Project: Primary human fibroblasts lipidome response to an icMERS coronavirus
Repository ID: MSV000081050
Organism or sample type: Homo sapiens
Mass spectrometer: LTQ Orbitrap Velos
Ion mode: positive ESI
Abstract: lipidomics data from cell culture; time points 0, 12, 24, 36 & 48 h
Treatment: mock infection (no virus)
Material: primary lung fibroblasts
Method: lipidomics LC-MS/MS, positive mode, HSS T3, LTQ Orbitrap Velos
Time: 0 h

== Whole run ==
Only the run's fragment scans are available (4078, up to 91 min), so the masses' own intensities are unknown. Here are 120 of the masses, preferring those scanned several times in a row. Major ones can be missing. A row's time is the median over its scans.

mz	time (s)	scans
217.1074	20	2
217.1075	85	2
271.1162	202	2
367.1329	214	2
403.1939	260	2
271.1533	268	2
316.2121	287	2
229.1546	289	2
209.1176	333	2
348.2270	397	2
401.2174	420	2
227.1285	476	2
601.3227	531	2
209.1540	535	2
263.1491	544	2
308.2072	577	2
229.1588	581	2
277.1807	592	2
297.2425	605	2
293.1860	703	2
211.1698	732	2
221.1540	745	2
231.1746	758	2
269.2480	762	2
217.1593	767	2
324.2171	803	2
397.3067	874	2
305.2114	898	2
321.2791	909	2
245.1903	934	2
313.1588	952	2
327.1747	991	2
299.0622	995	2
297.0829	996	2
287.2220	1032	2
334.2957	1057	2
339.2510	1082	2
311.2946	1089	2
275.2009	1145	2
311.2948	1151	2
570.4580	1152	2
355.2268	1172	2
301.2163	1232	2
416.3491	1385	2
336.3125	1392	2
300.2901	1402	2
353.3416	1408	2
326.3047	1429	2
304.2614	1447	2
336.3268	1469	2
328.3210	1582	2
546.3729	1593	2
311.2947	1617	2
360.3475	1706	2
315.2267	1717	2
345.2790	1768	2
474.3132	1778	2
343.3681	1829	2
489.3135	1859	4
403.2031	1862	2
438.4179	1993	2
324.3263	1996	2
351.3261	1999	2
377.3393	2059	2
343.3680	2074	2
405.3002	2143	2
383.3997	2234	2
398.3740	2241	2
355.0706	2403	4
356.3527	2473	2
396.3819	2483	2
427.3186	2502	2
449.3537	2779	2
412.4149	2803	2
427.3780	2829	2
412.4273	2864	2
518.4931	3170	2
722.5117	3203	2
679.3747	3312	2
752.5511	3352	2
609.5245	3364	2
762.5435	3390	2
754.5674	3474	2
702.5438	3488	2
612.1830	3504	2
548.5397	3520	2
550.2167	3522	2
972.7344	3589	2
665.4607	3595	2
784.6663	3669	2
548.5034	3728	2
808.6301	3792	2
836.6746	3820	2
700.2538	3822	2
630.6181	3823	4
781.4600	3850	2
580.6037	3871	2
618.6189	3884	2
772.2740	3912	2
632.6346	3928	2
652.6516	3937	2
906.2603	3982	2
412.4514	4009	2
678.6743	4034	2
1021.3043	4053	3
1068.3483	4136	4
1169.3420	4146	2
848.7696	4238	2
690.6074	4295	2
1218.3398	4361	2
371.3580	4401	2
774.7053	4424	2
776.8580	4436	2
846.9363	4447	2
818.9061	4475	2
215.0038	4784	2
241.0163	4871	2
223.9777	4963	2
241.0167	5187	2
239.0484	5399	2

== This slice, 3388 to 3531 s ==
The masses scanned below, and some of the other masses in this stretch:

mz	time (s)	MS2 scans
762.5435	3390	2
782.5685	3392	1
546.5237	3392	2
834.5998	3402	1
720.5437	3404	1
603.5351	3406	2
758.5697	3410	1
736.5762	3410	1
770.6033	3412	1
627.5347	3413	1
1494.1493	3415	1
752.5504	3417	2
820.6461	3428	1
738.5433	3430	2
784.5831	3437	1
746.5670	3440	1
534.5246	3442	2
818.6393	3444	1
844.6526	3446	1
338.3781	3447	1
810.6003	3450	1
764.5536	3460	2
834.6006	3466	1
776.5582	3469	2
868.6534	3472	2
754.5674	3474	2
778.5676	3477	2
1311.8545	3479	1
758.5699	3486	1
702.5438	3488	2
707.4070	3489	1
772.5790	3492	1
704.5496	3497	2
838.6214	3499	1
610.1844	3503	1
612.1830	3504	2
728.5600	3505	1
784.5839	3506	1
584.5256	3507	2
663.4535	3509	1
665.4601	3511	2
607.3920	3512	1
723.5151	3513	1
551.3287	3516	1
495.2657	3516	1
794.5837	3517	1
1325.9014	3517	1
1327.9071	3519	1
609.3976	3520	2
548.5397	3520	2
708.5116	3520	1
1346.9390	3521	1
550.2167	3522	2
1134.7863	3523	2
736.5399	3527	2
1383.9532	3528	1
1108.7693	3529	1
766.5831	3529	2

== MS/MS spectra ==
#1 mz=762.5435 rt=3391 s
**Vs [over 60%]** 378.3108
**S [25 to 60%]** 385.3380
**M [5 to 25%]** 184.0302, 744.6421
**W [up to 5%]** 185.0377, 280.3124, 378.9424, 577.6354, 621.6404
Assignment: Ion formula C44H77NO7P+; adduct and structure open. This scan alone may not settle the call.

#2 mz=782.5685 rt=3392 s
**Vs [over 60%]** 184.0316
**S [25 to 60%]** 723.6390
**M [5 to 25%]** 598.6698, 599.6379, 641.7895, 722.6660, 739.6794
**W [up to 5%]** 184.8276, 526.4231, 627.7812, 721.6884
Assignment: Tentatively the lipid PC 36:4 (C44H80NO8P, [M+H]+). Estimated probability 0.58.

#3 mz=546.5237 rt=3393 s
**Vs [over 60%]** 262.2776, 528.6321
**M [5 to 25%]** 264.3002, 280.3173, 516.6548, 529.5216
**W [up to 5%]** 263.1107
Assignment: Ion formula C36H68NO2+; adduct and structure open. This scan alone may not settle the call. Much of the strong signal is not assigned to this ion.

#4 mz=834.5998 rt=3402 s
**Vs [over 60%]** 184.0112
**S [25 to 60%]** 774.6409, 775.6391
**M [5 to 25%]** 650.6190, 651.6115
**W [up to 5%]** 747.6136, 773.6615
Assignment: Ion formula probably C48H85NO8P+. This scan alone may not settle the call. Much of the strong signal is not assigned to this ion.

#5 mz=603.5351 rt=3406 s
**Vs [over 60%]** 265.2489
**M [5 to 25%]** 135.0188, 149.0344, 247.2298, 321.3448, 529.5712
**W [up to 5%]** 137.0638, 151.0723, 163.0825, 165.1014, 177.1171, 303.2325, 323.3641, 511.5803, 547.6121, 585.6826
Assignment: Ion formula probably C39H71O4+. Much of the strong signal is not assigned to this ion.

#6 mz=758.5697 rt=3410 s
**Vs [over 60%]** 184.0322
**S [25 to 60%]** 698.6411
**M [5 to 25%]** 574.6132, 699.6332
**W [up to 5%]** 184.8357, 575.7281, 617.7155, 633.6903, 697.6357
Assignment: Probably PC 34:2, C42H80NO8P, as [M+H]+. This scan alone may not settle the call. Estimated probability 0.75.

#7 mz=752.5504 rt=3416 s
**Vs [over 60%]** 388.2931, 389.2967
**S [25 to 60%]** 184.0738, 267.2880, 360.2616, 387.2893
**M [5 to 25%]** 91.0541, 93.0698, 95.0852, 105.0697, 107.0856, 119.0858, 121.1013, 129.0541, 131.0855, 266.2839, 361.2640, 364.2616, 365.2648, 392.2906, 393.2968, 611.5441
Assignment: Small ions: 131.0855 C10H11+, 121.1013 C9H13+, 119.0858 C9H11+, 107.0856 C8H11+, 105.0697 C8H9+, 95.0852 C7H11+, 93.0698 C7H9+, 91.0541 C7H7+. Possible markers: 91.0541 (benzyl or tropylium). Formula: undetermined. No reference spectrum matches.

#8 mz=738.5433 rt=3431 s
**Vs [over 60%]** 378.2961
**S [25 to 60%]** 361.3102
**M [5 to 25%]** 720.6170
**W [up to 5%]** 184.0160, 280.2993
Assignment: Ion formula C42H77NO7P+; adduct and structure open. This scan alone may not settle the call.

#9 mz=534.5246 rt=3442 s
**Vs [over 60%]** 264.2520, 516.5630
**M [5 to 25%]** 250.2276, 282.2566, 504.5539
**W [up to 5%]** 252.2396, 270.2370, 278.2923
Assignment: Ion formula C35H68NO2+; adduct and structure open. This scan alone may not settle the call. Much of the strong signal is not assigned to this ion.

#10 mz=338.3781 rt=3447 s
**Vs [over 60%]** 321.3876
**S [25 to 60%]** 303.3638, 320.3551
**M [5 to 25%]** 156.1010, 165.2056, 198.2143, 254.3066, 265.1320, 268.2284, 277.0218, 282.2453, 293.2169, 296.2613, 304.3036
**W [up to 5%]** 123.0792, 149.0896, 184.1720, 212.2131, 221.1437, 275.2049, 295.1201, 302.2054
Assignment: Ion formula probably C23H48N+. This scan alone may not settle the call. Much of the strong signal is not assigned to this ion.

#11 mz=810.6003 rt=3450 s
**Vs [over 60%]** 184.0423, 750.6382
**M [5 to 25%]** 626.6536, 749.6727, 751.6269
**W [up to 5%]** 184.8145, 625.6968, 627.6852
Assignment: Ion formula probably C46H85NO8P+.

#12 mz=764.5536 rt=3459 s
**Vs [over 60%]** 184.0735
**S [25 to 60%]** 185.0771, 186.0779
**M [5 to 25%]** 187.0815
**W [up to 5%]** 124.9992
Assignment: Ion formula probably C44H79NO7P+. Estimated probability 0.61.
Assigned peaks: 184.0735 = C5H15NO4P+

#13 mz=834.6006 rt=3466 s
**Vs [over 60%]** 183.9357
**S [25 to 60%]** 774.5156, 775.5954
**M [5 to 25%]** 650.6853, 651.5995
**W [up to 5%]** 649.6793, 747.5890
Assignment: Ion formula probably C48H85NO8P+. This scan alone may not settle the call.

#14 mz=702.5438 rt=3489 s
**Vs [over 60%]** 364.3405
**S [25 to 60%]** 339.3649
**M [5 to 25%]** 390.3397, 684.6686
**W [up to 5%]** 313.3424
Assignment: Ion formula C39H77NO7P+; adduct and structure open. This scan alone may not settle the call. Much of the strong signal is not assigned to this ion.

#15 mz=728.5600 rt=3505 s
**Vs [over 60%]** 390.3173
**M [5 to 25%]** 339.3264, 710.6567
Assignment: C41H79NO7P+; most likely C41H78NO7P as [M+H]+. No structure assigned. Estimated probability 0.88. Likely class: Glycerophospholipids. This scan alone may not settle the call.
Assigned peaks: 339.3264 = C22H43O2+; 390.3173 = C28H40N+

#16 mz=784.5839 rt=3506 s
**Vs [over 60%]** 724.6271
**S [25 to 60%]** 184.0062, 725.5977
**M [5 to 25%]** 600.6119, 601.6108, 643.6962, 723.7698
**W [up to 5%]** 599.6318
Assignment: Ion formula probably C44H83NO8P+. This scan alone may not settle the call. Much of the strong signal is not assigned to this ion.

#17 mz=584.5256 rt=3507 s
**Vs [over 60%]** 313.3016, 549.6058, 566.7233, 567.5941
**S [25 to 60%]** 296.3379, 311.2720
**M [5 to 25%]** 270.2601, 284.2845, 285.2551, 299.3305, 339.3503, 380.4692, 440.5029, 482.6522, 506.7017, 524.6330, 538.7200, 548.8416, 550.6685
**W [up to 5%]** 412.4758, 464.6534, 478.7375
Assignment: Ion formula probably C35H70NO5+. Much of the strong signal is not assigned to this ion.

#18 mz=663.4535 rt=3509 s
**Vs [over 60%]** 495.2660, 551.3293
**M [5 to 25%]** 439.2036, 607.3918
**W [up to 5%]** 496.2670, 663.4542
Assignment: Likely Tris(2,4-di-tert-butylphenyl)phosphate, CC(C)(C)c1ccc(OP(=O)(Oc2ccc(C(C)(C)C)cc2C(C)(C)C)Oc2ccc(C(C)(C)C)cc2C(C)(C)C)c(C(C)(C)C)c1 (C42H63O4P, [M+H]+). Estimated probability 0.80. Likely class: Organic phosphoric acids and derivatives.
Chance of each structure for C42H63O4P [M+H]+: Tris(2,4-di-tert-butylphenyl)phosphate, CC(C)(C)c1ccc(OP(=O)(Oc2ccc(C(C)(C)C)cc2C(C)(C)C)Oc2ccc(C(C)(C)C)cc2C(C)(C)C)c(C(C)(C)C)c1 80%; tris(3,5-ditert-butylphenyl) phosphate, CC(C)(C)c1cc(OP(=O)(Oc2cc(C(C)(C)C)cc(C(C)(C)C)c2)Oc2cc(C(C)(C)C)cc(C(C)(C)C)c2)cc(C(C)(C)C)c1 4%; something else 16%
Assigned peaks: 439.2036 = C26H32O4P+; 495.2660 = C30H40O4P+; 551.3293 = C34H48O4P+; 607.3918 = C38H56O4P+ (C4H8 lost); 663.4542 = C42H64O4P+ (precursor)

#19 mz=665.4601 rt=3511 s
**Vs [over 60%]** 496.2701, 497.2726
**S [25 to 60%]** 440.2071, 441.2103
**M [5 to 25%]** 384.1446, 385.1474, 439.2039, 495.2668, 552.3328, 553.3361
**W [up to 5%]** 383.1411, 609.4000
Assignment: Ion formula probably C42H64O4P+. What was isolated is the M+2 isotope of that ion.

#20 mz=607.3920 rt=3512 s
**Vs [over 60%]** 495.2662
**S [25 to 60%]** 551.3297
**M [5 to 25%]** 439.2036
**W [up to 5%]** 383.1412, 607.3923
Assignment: C38H56O4P+; most likely C38H55O4P as [M+H]+. No structure assigned. Estimated probability 0.88. Likely class: Organic phosphoric acids and derivatives.
Chance of each structure for C38H55O4P [M+H]+: CC(C)(C)c1ccc(OP(=O)(Oc2ccc(C(C)(C)C)cc2C(C)(C)C)Oc2ccc(C(C)(C)C)cc2C(C)(C)C)cc1 (in silico) 16%; (2-tert-butylphenyl) bis(2,4-ditert-butylphenyl) phosphate, CC(C)(C)c1ccc(OP(=O)(Oc2ccccc2C(C)(C)C)Oc2ccc(C(C)(C)C)cc2C(C)(C)C)c(C(C)(C)C)c1 4%; something else 80%
Assigned peaks: 439.2036 = C26H32O4P+; 495.2662 = C30H40O4P+; 551.3297 = C34H48O4P+ (C4H8 lost); 607.3923 = C38H56O4P+ (precursor)

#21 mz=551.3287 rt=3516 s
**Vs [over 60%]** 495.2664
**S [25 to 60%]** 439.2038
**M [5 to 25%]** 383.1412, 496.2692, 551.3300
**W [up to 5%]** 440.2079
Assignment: C34H48O4P+; most likely C34H47O4P as [M+H]+. No structure assigned. Estimated probability 0.75.
Chance of each structure for C34H47O4P [M+H]+: bis(2,4-ditert-butylphenyl) phenyl phosphate, CC(C)(C)c1ccc(OP(=O)(Oc2ccccc2)Oc2ccc(C(C)(C)C)cc2C(C)(C)C)c(C(C)(C)C)c1 19%; CC(C)(C)c1ccc(OP(=O)(Oc2ccc(C(C)(C)C)cc2)Oc2ccc(C(C)(C)C)cc2C(C)(C)C)cc1 (in silico) 3%; something else 78%
Assigned peaks: 383.1412 = C22H24O4P+; 439.2038 = C26H32O4P+; 495.2664 = C30H40O4P+ (C4H8 lost); 551.3300 = C34H48O4P+ (precursor)

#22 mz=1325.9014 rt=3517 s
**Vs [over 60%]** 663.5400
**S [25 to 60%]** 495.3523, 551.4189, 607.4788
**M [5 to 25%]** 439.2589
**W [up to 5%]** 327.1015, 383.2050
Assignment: Ion formula probably C84H127O8P2+. This ion alone may not settle the call. Much of the strong signal is not assigned to this ion.

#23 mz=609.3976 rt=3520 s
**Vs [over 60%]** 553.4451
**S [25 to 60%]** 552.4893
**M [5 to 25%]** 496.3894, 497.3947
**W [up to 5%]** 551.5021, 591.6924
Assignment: Ion formula probably C38H56O4P+. What was isolated is the M+2 isotope of that ion.

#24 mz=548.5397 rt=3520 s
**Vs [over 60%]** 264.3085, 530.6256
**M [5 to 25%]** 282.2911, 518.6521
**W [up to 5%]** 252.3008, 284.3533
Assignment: Ion formula C36H70NO2+; adduct and structure open. This scan alone may not settle the call. Much of the strong signal is not assigned to this ion.

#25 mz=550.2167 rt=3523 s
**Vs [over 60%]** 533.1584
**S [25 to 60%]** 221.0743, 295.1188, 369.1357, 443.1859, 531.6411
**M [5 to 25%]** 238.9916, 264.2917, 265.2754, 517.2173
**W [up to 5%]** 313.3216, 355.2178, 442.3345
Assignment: Likely siloxane background ion. This scan alone may not settle the call. Estimated probability 0.93.

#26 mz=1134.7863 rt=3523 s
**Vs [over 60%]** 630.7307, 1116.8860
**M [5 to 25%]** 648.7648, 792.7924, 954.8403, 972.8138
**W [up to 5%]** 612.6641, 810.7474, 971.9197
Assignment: Ion formula probably C60H112NO18+. This scan alone may not settle the call.

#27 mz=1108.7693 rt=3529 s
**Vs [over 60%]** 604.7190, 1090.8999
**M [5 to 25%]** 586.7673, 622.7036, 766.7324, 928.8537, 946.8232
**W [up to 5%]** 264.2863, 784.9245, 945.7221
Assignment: Ion formula probably C58H110NO18+. This scan alone may not settle the call. Much of the strong signal is not assigned to this ion.

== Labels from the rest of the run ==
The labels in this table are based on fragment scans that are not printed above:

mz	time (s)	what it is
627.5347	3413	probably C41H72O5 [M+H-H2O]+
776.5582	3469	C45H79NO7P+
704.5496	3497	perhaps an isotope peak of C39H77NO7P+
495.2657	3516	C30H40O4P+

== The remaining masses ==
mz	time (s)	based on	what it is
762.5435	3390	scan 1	probably C44H77NO7P+
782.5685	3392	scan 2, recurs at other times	tentatively PC 36:4, C44H80NO8P [M+H]+ (perhaps background, or a peak's tail)
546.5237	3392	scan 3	probably C36H68NO2+ (the spectrum may be mixed)
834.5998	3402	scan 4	tentatively C48H85NO8P+ (the spectrum may be mixed)
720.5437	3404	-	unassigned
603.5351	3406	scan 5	tentatively C39H71O4+ (the spectrum may be mixed)
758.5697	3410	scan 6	likely PC 34:2, C42H80NO8P [M+H]+
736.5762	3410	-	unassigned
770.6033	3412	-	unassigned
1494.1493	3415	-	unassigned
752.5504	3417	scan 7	unassigned
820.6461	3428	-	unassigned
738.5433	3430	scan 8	probably C42H77NO7P+
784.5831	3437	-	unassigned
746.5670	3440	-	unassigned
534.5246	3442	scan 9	probably C35H68NO2+ (the spectrum may be mixed)
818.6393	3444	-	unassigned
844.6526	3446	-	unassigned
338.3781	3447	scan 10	tentatively C23H48N+ (the spectrum may be mixed)
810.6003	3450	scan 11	tentatively C46H85NO8P+
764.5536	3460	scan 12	tentatively C44H79NO7P+
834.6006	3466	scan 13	tentatively C48H85NO8P+
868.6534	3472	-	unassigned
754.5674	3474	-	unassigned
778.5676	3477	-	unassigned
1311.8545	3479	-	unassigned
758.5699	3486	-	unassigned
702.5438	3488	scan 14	probably C39H77NO7P+ (the spectrum may be mixed)
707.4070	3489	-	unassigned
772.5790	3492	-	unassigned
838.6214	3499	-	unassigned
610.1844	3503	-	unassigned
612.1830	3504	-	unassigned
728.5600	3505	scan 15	probably C41H78NO7P [M+H]+
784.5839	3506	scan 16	tentatively C44H83NO8P+ (the spectrum may be mixed)
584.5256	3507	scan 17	tentatively C35H70NO5+ (the spectrum may be mixed)
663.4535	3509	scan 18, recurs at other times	likely Tris(2,4-di-tert-butylphenyl)phosphate, C42H63O4P [M+H]+, usually a lab contaminant (perhaps background, or a peak's tail)
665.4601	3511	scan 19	perhaps an isotope peak of C42H64O4P+
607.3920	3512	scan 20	probably C38H55O4P [M+H]+
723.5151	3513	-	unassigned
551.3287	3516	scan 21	probably C34H47O4P [M+H]+
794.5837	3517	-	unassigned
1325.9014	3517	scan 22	tentatively C84H127O8P2+ (the spectrum may be mixed)
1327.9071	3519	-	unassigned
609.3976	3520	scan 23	perhaps an isotope peak of C38H56O4P+
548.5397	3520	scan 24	probably C36H70NO2+ (the spectrum may be mixed)
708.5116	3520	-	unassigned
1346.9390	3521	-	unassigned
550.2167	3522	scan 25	probably a siloxane background ion
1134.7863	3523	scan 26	tentatively C60H112NO18+
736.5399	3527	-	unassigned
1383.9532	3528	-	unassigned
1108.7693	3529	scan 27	tentatively C58H110NO18+ (the spectrum may be mixed)
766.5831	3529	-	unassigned